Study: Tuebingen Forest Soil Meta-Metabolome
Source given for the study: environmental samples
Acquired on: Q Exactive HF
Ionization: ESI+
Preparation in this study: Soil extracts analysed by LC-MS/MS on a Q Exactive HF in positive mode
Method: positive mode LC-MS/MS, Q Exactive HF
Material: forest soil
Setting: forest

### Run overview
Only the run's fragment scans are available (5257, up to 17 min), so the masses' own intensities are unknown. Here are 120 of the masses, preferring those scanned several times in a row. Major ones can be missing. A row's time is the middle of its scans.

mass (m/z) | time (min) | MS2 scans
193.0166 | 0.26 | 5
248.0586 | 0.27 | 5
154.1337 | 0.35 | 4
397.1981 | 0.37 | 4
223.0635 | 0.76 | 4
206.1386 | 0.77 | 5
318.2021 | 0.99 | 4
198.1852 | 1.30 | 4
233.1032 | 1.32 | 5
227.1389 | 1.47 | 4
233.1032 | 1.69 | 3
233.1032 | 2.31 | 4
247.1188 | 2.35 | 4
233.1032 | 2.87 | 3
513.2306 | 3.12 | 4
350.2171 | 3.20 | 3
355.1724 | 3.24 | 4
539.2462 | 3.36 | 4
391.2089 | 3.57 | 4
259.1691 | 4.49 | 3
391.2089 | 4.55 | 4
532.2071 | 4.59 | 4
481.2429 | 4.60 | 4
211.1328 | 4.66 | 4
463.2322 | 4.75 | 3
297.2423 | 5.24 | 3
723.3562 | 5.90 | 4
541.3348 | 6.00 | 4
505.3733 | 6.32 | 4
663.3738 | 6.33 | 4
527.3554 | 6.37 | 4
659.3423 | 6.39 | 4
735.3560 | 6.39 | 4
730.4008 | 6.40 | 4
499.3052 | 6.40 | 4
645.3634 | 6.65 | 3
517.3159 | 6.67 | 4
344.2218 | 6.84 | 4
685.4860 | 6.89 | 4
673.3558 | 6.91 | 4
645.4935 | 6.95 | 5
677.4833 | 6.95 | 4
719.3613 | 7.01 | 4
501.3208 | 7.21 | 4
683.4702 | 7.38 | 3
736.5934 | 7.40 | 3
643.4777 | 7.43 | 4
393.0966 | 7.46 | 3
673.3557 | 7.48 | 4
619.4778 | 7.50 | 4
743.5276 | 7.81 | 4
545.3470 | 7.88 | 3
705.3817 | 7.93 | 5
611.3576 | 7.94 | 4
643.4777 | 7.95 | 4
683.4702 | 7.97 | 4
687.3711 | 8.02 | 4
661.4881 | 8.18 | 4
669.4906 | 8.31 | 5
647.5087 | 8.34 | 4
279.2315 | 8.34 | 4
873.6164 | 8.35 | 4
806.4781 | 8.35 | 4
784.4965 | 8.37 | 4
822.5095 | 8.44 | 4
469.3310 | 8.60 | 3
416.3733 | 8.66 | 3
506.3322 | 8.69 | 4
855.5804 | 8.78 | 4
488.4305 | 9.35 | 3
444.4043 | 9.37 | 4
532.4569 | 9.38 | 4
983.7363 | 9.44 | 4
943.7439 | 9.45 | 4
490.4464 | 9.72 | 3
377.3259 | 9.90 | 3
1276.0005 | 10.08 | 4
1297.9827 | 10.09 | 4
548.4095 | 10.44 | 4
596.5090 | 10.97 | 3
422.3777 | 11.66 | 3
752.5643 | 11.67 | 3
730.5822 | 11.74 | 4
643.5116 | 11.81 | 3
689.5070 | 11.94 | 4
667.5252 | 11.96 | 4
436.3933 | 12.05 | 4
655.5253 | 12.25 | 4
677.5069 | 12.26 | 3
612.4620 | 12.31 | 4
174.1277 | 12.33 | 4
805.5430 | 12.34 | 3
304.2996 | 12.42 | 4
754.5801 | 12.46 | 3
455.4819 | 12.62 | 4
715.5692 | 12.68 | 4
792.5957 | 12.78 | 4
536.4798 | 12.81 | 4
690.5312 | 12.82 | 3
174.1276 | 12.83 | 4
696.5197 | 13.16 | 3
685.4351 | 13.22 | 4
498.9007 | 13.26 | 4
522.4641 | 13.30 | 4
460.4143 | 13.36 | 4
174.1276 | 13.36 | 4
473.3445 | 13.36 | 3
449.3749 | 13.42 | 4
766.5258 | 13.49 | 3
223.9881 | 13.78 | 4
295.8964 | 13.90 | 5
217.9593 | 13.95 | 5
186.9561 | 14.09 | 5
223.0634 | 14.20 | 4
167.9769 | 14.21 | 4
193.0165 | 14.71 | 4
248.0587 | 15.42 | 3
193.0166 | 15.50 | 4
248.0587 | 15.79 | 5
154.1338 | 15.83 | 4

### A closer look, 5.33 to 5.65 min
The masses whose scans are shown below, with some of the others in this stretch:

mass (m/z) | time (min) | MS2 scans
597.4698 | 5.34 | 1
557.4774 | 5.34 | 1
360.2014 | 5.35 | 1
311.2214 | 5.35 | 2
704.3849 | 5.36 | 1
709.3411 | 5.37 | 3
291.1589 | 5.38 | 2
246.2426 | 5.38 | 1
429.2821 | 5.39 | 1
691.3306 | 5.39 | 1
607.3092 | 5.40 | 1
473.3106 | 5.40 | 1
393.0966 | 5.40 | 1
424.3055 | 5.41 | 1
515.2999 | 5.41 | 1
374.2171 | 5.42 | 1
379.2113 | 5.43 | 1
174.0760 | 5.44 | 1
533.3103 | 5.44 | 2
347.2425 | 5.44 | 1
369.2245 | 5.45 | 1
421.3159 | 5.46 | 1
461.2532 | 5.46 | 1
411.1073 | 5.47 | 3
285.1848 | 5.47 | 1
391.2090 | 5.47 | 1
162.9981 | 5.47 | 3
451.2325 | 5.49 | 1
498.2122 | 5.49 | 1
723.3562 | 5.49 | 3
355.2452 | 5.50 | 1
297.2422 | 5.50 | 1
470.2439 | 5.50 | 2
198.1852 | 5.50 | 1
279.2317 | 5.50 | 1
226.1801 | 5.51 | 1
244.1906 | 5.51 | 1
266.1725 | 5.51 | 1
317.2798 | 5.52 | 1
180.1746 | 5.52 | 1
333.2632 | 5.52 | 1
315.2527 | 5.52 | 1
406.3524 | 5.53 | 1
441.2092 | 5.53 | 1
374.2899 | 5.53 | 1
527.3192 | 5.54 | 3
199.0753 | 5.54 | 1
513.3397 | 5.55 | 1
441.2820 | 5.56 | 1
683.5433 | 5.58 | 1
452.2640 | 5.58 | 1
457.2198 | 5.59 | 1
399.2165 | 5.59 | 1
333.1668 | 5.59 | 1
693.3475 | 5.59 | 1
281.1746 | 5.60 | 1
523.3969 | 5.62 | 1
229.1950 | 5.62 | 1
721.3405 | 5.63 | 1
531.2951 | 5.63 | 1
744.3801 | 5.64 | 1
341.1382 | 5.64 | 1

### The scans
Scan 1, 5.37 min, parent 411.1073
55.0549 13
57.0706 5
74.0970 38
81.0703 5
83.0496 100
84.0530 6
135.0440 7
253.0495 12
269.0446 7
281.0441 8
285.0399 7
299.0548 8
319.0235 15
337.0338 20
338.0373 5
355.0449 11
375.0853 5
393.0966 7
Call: Ion formula probably C22H19O8+.
Annotated peaks:
  55.0549 C4H7+
  57.0706 C4H9+
  81.0703 C6H9+
  83.0496 C5H7O+
  135.0440 C8H7O2+
  253.0495 C15H9O4+
  269.0446 C15H9O5+
  281.0441 C16H9O5+
  285.0399 C15H9O6+
  299.0548 C16H11O6+
  355.0449 C18H11O8+ (C4H8 lost)
  393.0966 C22H17O7+ (H2O lost)

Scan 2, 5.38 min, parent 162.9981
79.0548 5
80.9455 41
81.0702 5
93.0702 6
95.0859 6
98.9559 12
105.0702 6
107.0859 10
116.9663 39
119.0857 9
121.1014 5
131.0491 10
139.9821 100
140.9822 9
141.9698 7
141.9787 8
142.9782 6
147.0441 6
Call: Reads as inorganic or metal-containing ion.

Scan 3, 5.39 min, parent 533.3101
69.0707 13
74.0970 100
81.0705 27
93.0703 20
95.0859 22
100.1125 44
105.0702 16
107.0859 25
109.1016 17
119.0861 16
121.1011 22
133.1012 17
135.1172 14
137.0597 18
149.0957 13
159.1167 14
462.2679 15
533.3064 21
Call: Ion formula probably C30H45O8+.
Annotated peaks:
  69.0707 C5H9+
  81.0705 C6H9+
  93.0703 C7H9+
  95.0859 C7H11+
  105.0702 C8H9+
  107.0859 C8H11+
  109.1016 C8H13+
  119.0861 C9H11+
  137.0597 C8H9O2+
  149.0957 C10H13O+
  533.3064 precursor

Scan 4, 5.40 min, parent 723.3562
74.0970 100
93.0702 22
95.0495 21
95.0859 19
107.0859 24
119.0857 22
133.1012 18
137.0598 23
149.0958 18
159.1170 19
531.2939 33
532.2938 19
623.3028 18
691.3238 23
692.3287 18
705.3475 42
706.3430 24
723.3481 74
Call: Neutral losses: H2O to 705.3475. Fragments with one fitting formula: 149.0958 C10H13O+, 137.0598 C8H9O2+, 119.0857 C9H11+, 107.0859 C8H11+, 95.0859 C7H11+, 95.0495 C6H7O+, 93.0702 C7H9+. No formula scored well. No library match.

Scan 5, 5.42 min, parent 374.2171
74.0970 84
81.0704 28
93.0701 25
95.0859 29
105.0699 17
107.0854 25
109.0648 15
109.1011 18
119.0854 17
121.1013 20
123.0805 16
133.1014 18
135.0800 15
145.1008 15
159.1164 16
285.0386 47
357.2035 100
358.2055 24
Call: Ion formula probably C18H32NO7+. This spectrum alone may not be enough to confirm it.
Annotated peaks:
  81.0704 C6H9+
  93.0701 C7H9+
  95.0859 C7H11+
  105.0699 C8H9+
  107.0854 C8H11+
  109.0648 C7H9O+
  109.1011 C8H13+
  119.0854 C9H11+
  123.0805 C8H11O+
  135.0800 C9H11O+

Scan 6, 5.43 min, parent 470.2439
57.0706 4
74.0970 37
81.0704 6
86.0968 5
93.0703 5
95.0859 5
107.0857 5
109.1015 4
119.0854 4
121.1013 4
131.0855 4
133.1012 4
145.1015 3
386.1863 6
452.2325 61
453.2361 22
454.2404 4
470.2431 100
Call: Fragments with one fitting formula: 119.0854 C9H11+, 109.1015 C8H13+, 107.0857 C8H11+, 95.0859 C7H11+, 93.0703 C7H9+, 86.0968 C5H12N+, 81.0704 C6H9+, 74.0970 C4H12N+. No formula scored well. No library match.

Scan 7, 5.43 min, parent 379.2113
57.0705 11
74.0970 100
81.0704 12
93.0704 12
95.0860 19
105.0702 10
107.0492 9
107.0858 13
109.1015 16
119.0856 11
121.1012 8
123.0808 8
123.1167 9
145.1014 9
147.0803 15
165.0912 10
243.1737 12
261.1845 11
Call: C21H31O6+; most likely C21H30O6 as [M+H]+. No structure assigned.
Annotated peaks:
  57.0705 C4H9+
  81.0704 C6H9+
  93.0704 C7H9+
  95.0860 C7H11+
  105.0702 C8H9+
  107.0492 C7H7O+
  107.0858 C8H11+
  109.1015 C8H13+
  119.0856 C9H11+
  123.0808 C8H11O+
  147.0803 C10H11O+
  165.0912 C10H13O2+
  243.1737 C17H23O+
  261.1845 C17H25O2+

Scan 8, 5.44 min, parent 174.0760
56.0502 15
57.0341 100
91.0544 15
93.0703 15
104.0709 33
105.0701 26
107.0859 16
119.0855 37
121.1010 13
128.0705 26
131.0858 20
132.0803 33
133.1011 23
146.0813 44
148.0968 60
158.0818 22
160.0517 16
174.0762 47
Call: The ion is C7H12NO4+.

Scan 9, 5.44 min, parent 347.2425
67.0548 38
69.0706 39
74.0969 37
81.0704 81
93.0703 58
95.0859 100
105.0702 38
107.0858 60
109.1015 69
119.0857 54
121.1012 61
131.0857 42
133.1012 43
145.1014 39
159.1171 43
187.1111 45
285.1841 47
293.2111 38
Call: C18H35O6+; most likely C18H34O6 as [M+H]+. No structure assigned.
Annotated peaks:
  67.0548 C5H7+
  69.0706 C5H9+
  81.0704 C6H9+
  93.0703 C7H9+
  95.0859 C7H11+
  105.0702 C8H9+
  107.0858 C8H11+
  109.1015 C8H13+
  119.0857 C9H11+
  187.1111 C13H15O+
  293.2111 C18H29O3+ (3 H2O lost)

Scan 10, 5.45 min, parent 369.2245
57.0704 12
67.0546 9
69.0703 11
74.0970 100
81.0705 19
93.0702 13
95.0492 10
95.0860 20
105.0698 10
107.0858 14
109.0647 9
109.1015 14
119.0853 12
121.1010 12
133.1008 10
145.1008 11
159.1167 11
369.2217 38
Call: Appears at about the same time as scan 9, and the two masses fit one molecule, C18H34O6, as [M+H]+ there and [M+Na]+ here. So this ion is probably C18H34NaO6+.
Annotated peaks:
  57.0704 C4H9+
  67.0546 C5H7+
  69.0703 C5H9+
  81.0705 C6H9+
  93.0702 C7H9+
  95.0492 C6H7O+
  95.0860 C7H11+
  105.0698 C8H9+
  107.0858 C8H11+
  109.0647 C7H9O+
  109.1015 C8H13+
  119.0853 C9H11+
  369.2217 precursor

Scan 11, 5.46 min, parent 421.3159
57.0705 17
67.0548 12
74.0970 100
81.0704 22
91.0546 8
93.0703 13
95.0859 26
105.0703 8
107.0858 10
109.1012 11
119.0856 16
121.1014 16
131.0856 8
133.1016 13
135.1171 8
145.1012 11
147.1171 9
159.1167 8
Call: Fragments with one fitting formula: 119.0856 C9H11+, 109.1012 C8H13+, 107.0858 C8H11+, 105.0703 C8H9+, 95.0859 C7H11+, 93.0703 C7H9+, 91.0546 C7H7+, 81.0704 C6H9+. No formula scored well. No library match.

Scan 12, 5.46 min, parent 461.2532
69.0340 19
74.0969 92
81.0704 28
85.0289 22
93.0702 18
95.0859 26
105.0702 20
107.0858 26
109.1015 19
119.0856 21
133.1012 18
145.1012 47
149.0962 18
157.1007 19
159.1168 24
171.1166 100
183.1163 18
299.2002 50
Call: Ion formula probably C26H37O7+.
Annotated peaks:
  69.0340 C4H5O+
  81.0704 C6H9+
  85.0289 C4H5O2+
  93.0702 C7H9+
  95.0859 C7H11+
  105.0702 C8H9+
  107.0858 C8H11+
  109.1015 C8H13+
  119.0856 C9H11+
  149.0962 C10H13O+
  157.1007 C12H13+
  171.1166 C13H15+
  183.1163 C14H15+
  299.2002 C20H27O2+

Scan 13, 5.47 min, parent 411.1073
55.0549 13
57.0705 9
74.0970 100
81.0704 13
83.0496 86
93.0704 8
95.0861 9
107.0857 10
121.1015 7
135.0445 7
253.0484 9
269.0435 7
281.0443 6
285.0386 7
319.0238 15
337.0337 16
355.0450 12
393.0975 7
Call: Ion formula probably C22H19O8+.
Annotated peaks:
  55.0549 C4H7+
  57.0705 C4H9+
  81.0704 C6H9+
  83.0496 C5H7O+
  93.0704 C7H9+
  95.0861 C7H11+
  107.0857 C8H11+
  135.0445 C8H7O2+
  281.0443 C16H9O5+
  285.0386 C15H9O6+
  355.0450 C18H11O8+ (C4H8 lost)
  393.0975 C22H17O7+ (H2O lost)

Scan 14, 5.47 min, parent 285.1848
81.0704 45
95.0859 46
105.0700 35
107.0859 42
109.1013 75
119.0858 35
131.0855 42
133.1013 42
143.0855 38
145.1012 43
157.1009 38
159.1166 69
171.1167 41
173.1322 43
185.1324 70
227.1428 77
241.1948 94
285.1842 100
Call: The ion is C19H25O2+.
Annotated peaks:
  81.0704 C6H9+
  95.0859 C7H11+
  105.0700 C8H9+
  107.0859 C8H11+
  109.1013 C8H13+
  119.0858 C9H11+
  143.0855 C11H11+
  157.1009 C12H13+
  171.1167 C13H15+
  173.1322 C13H17+
  185.1324 C14H17+
  227.1428 C16H19O+ (C3H6O lost)
  241.1948 C18H25+ (CO2 lost)
  285.1842 precursor

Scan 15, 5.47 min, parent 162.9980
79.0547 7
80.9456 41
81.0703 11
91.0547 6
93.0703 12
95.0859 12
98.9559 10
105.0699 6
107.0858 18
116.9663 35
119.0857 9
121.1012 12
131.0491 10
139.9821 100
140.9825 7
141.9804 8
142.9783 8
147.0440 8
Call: Reads as inorganic or metal-containing ion. This scan alone may not settle the call.

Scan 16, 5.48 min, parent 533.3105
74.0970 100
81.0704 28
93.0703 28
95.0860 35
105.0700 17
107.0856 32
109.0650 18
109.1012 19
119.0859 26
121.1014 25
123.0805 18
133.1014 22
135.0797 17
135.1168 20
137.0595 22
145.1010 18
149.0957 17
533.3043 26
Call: Ion formula probably C30H45O8+.
Annotated peaks:
  81.0704 C6H9+
  93.0703 C7H9+
  95.0860 C7H11+
  105.0700 C8H9+
  107.0856 C8H11+
  109.0650 C7H9O+
  109.1012 C8H13+
  119.0859 C9H11+
  123.0805 C8H11O+
  135.0797 C9H11O+
  137.0595 C8H9O2+
  149.0957 C10H13O+

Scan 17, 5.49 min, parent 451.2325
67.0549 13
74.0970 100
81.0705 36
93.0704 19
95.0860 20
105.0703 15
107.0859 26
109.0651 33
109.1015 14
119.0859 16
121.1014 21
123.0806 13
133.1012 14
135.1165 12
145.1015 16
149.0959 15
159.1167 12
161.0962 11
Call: Fragments with one fitting formula: 149.0959 C10H13O+, 123.0806 C8H11O+, 119.0859 C9H11+, 109.1015 C8H13+, 109.0651 C7H9O+, 107.0859 C8H11+, 105.0703 C8H9+, 95.0860 C7H11+, 93.0704 C7H9+. No formula scored well. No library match.

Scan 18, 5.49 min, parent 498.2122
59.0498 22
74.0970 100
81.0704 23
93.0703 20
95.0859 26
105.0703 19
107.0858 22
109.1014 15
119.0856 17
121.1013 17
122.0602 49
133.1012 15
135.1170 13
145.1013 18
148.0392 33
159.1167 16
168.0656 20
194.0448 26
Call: Fragments with one fitting formula: 168.0656 C8H10NO3+, 148.0392 C8H6NO2+, 122.0602 C7H8NO+, 119.0856 C9H11+, 109.1014 C8H13+, 107.0858 C8H11+, 105.0703 C8H9+, 95.0859 C7H11+, 93.0703 C7H9+, 81.0704 C6H9+. No formula scored well. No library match.

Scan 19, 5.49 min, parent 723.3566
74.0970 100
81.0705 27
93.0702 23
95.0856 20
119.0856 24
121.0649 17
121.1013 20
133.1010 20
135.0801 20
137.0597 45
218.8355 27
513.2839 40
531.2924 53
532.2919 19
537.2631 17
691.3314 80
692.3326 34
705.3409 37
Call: Neutral losses: CH4O to 691.3314. Fragments with one fitting formula: 137.0597 C8H9O2+, 121.0649 C8H9O+, 119.0856 C9H11+, 95.0856 C7H11+, 93.0702 C7H9+. No formula scored well. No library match.

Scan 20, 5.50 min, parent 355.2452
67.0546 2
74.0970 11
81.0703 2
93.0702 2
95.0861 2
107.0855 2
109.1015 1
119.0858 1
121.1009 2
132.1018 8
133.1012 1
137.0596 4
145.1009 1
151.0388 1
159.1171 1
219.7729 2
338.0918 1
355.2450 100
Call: C18H36NaO5+; most likely C18H36O5 as [M+Na]+. No structure assigned. This ion alone may not settle the call.
Annotated peaks:
  67.0546 C5H7+
  81.0703 C6H9+
  93.0702 C7H9+
  95.0861 C7H11+
  107.0855 C8H11+
  109.1015 C8H13+
  119.0858 C9H11+
  137.0596 C8H9O2+
  355.2450 precursor

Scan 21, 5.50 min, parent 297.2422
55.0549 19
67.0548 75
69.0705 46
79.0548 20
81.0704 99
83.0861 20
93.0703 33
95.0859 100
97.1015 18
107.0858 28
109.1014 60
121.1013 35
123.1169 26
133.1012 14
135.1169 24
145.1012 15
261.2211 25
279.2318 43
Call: Tentatively the lipid FA 18:1;O2 (C18H34O4, [M+H-H2O]+).
Annotated peaks:
  55.0549 C4H7+
  67.0548 C5H7+
  69.0705 C5H9+
  79.0548 C6H7+
  81.0704 C6H9+
  83.0861 C6H11+
  93.0703 C7H9+
  95.0859 C7H11+
  97.1015 C7H13+
  107.0858 C8H11+
  109.1014 C8H13+
  261.2211 C18H29O+ (2 H2O lost)
  279.2318 C18H31O2+ (H2O lost)

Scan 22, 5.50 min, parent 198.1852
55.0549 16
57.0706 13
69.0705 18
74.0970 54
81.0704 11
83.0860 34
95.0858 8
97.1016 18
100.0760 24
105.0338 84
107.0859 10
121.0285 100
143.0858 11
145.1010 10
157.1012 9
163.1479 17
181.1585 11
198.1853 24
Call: C12H24NO+; most likely C12H23NO as [M+H]+. No structure assigned.
Chance of each structure for C12H23NO [M+H]+:
  Azacyclotridecan-2-one, O=C1CCCCCCCCCCCN1 21%
  N-Octyl-2-pyrrolidone, CCCCCCCCN1CCCC1=O 4%
  none of these 75%
Annotated peaks:
  55.0549 C4H7+
  57.0706 C4H9+
  69.0705 C5H9+
  74.0970 C4H12N+
  81.0704 C6H9+
  83.0860 C6H11+
  95.0858 C7H11+
  97.1016 C7H13+
  100.0760 C5H10NO+ (C7H14 lost)
  107.0859 C8H11+
  163.1479 C12H19+ (H2O + NH3 lost)
  181.1585 C12H21O+ (NH3 lost)
  198.1853 precursor

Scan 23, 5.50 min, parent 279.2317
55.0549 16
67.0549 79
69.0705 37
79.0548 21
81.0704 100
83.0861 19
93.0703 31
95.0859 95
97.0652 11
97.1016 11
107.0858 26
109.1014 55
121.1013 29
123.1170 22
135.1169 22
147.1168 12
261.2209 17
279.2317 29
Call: Comes out with scan 21, and the two masses fit one molecule, C18H34O4, as [M+H-H2O]+ there and [M+H-2H2O]+ here. That would make the ion C18H31O2+.
Annotated peaks:
  55.0549 C4H7+
  67.0549 C5H7+
  69.0705 C5H9+
  79.0548 C6H7+
  81.0704 C6H9+
  83.0861 C6H11+
  93.0703 C7H9+
  95.0859 C7H11+
  97.0652 C6H9O+
  97.1016 C7H13+
  107.0858 C8H11+
  109.1014 C8H13+
  261.2209 C18H29O+ (H2O lost)
  279.2317 precursor

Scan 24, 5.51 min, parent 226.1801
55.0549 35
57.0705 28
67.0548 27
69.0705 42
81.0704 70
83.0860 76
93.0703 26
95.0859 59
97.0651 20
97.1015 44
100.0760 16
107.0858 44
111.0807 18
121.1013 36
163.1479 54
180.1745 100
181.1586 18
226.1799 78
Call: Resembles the [M+H-H2O]+ spectrum of FA 13:1;O2 (m/z 227.1642); the precursor differs by +HN -O. Ion formula C13H24NO2+. Probably O replaced by NH (such as acid to amide); the site is not known. The scaffold is a hypothesis.
Annotated peaks:
  55.0549 C4H7+
  57.0705 C4H9+
  67.0548 C5H7+
  69.0705 C5H9+
  81.0704 C6H9+
  83.0860 C6H11+
  93.0703 C7H9+
  95.0859 C7H11+
  97.0651 C6H9O+
  97.1015 C7H13+
  100.0760 C5H10NO+
  107.0858 C8H11+
  111.0807 C7H11O+
  163.1479 C12H19+ (CH5NO2 lost)
  180.1745 C12H22N+ (CH2O2 lost)
  181.1586 C12H21O+ (CH3NO lost)
  226.1799 precursor

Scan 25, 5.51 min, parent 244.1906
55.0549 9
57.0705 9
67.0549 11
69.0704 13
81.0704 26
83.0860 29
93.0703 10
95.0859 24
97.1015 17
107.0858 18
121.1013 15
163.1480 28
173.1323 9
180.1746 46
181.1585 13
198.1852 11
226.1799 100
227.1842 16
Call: C13H26NO3+; most likely C13H25NO3 as [M+H]+. No structure assigned.
Chance of each structure for C13H25NO3 [M+H]+:
  13-amino-13-oxotridecanoic acid, NC(=O)CCCCCCCCCCCC(=O)O (in silico) 21%
  none of these 79%
Annotated peaks:
  55.0549 C4H7+
  57.0705 C4H9+
  67.0549 C5H7+
  69.0704 C5H9+
  81.0704 C6H9+
  83.0860 C6H11+
  93.0703 C7H9+
  95.0859 C7H11+
  97.1015 C7H13+
  107.0858 C8H11+
  163.1480 C12H19+
  173.1323 C13H17+
  180.1746 C12H22N+ (CH2O2 + H2O lost)
  181.1585 C12H21O+ (CH5NO2 lost)
  198.1852 C12H24NO+ (CH2O2 lost)
  226.1799 C13H24NO2+ (H2O lost)

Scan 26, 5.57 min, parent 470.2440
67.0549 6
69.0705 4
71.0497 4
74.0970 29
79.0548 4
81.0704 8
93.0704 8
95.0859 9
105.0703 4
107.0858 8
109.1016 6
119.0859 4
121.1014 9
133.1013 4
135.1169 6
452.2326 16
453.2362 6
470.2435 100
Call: Fragments with one fitting formula: 119.0859 C9H11+, 109.1016 C8H13+, 107.0858 C8H11+, 105.0703 C8H9+, 95.0859 C7H11+, 93.0704 C7H9+. No formula scored well. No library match.

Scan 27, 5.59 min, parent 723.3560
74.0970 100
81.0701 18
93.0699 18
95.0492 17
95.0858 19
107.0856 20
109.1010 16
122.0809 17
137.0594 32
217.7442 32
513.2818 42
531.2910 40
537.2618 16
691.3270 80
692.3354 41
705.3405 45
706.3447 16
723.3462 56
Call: Fragments with one fitting formula: 122.0809 C4H12NO3+, 109.1010 C8H13+, 107.0856 C8H11+, 95.0858 C7H11+, 95.0492 C6H7O+, 93.0699 C7H9+, 81.0701 C6H9+, 74.0970 C4H12N+. No formula scored well. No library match.

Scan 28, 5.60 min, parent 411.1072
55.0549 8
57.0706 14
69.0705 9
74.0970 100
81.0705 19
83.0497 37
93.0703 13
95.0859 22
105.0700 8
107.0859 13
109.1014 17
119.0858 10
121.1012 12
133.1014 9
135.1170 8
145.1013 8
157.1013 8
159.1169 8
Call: Ion formula probably C22H19O8+.

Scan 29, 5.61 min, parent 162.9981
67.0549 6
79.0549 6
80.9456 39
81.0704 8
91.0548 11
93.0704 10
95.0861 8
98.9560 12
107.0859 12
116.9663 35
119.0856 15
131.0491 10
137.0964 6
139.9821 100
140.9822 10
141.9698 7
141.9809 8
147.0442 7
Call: Reads as inorganic or metal-containing ion. This scan alone may not settle the call.

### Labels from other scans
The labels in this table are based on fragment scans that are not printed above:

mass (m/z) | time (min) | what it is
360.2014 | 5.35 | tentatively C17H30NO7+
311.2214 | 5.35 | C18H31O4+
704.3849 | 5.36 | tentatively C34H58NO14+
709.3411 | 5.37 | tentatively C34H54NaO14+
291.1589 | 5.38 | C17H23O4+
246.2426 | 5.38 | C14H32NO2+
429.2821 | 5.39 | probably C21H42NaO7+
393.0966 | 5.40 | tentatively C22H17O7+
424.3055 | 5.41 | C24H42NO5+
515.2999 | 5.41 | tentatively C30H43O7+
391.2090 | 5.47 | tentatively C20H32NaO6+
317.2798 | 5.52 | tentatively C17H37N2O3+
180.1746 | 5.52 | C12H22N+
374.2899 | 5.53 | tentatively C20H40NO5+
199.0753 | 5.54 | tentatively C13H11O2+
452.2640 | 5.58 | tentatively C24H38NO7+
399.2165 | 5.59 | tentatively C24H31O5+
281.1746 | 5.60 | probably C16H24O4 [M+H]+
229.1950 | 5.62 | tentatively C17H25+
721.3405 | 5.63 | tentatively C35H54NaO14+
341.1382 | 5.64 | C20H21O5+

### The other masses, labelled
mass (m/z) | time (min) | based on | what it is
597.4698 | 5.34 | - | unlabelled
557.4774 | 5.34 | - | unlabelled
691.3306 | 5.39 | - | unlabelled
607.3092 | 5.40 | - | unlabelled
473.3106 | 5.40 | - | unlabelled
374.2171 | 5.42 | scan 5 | tentatively C18H32NO7+
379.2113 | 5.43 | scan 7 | probably C21H30O6 [M+H]+
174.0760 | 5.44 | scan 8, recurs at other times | probably C7H12NO4+ (perhaps background, or a peak's tail)
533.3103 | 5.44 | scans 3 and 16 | tentatively C30H45O8+
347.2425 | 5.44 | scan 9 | probably C18H34O6 [M+H]+
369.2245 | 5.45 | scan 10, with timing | probably [M+Na]+ of the molecule that gives 347.2425 (C18H34O6)
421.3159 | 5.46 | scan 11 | unlabelled
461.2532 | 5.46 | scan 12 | tentatively C26H37O7+
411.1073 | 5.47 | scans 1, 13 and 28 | tentatively C22H19O8+
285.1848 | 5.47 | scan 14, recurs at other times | C19H25O2+ (perhaps background, or a peak's tail)
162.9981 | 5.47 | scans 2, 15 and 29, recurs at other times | probably an inorganic or metal-containing ion (perhaps background, or a peak's tail)
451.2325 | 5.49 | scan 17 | unlabelled
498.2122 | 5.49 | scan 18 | unlabelled
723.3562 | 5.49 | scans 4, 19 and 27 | unlabelled
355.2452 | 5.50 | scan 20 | probably C18H36O5 [M+Na]+
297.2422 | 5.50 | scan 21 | tentatively FA 18:1;O2, C18H34O4 [M+H-H2O]+
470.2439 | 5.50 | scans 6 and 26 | unlabelled
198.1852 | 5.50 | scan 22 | probably C12H23NO [M+H]+
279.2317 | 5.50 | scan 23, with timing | probably [M+H-2H2O]+ of the molecule that gives 297.2422 (tentatively FA 18:1;O2)
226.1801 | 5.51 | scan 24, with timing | probably [M+H-H2O]+ of the molecule that gives 244.1906 (C13H25NO3)
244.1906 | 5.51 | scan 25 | probably C13H25NO3 [M+H]+
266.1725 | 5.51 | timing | probably [M+Na]+ of the molecule that gives 244.1906 (C13H25NO3)
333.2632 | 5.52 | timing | probably [M+H]+ of the molecule that gives 355.2452 (C18H36O5)
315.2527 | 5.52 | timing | probably [M+H]+ of the molecule that gives 297.2422 (tentatively FA 18:1;O2)
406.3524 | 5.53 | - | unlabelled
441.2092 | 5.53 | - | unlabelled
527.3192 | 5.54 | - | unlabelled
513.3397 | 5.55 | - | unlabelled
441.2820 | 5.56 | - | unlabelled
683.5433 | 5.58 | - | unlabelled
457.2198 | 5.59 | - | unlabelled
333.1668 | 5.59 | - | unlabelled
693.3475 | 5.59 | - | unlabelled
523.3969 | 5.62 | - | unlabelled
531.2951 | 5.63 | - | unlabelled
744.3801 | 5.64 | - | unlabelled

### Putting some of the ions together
- At 5.44 min, 2 masses probably come from one molecule, C18H34O6: 347.2425 [M+H]+ and 369.2245 [M+Na]+.
- At 5.50 min, 2 masses probably come from one molecule, C18H36O5: 355.2452 [M+Na]+ and 333.2632 [M+H]+.
- At 5.50 min, 3 masses probably come from one molecule, tentatively FA 18:1;O2 (C18H34O4): 297.2422 [M+H-H2O]+, 315.2527 [M+H]+ and 279.2317 [M+H-2H2O]+.
- At 5.51 min, 3 masses probably come from one molecule, C13H25NO3: 244.1906 [M+H]+, 266.1725 [M+Na]+ and 226.1801 [M+H-H2O]+.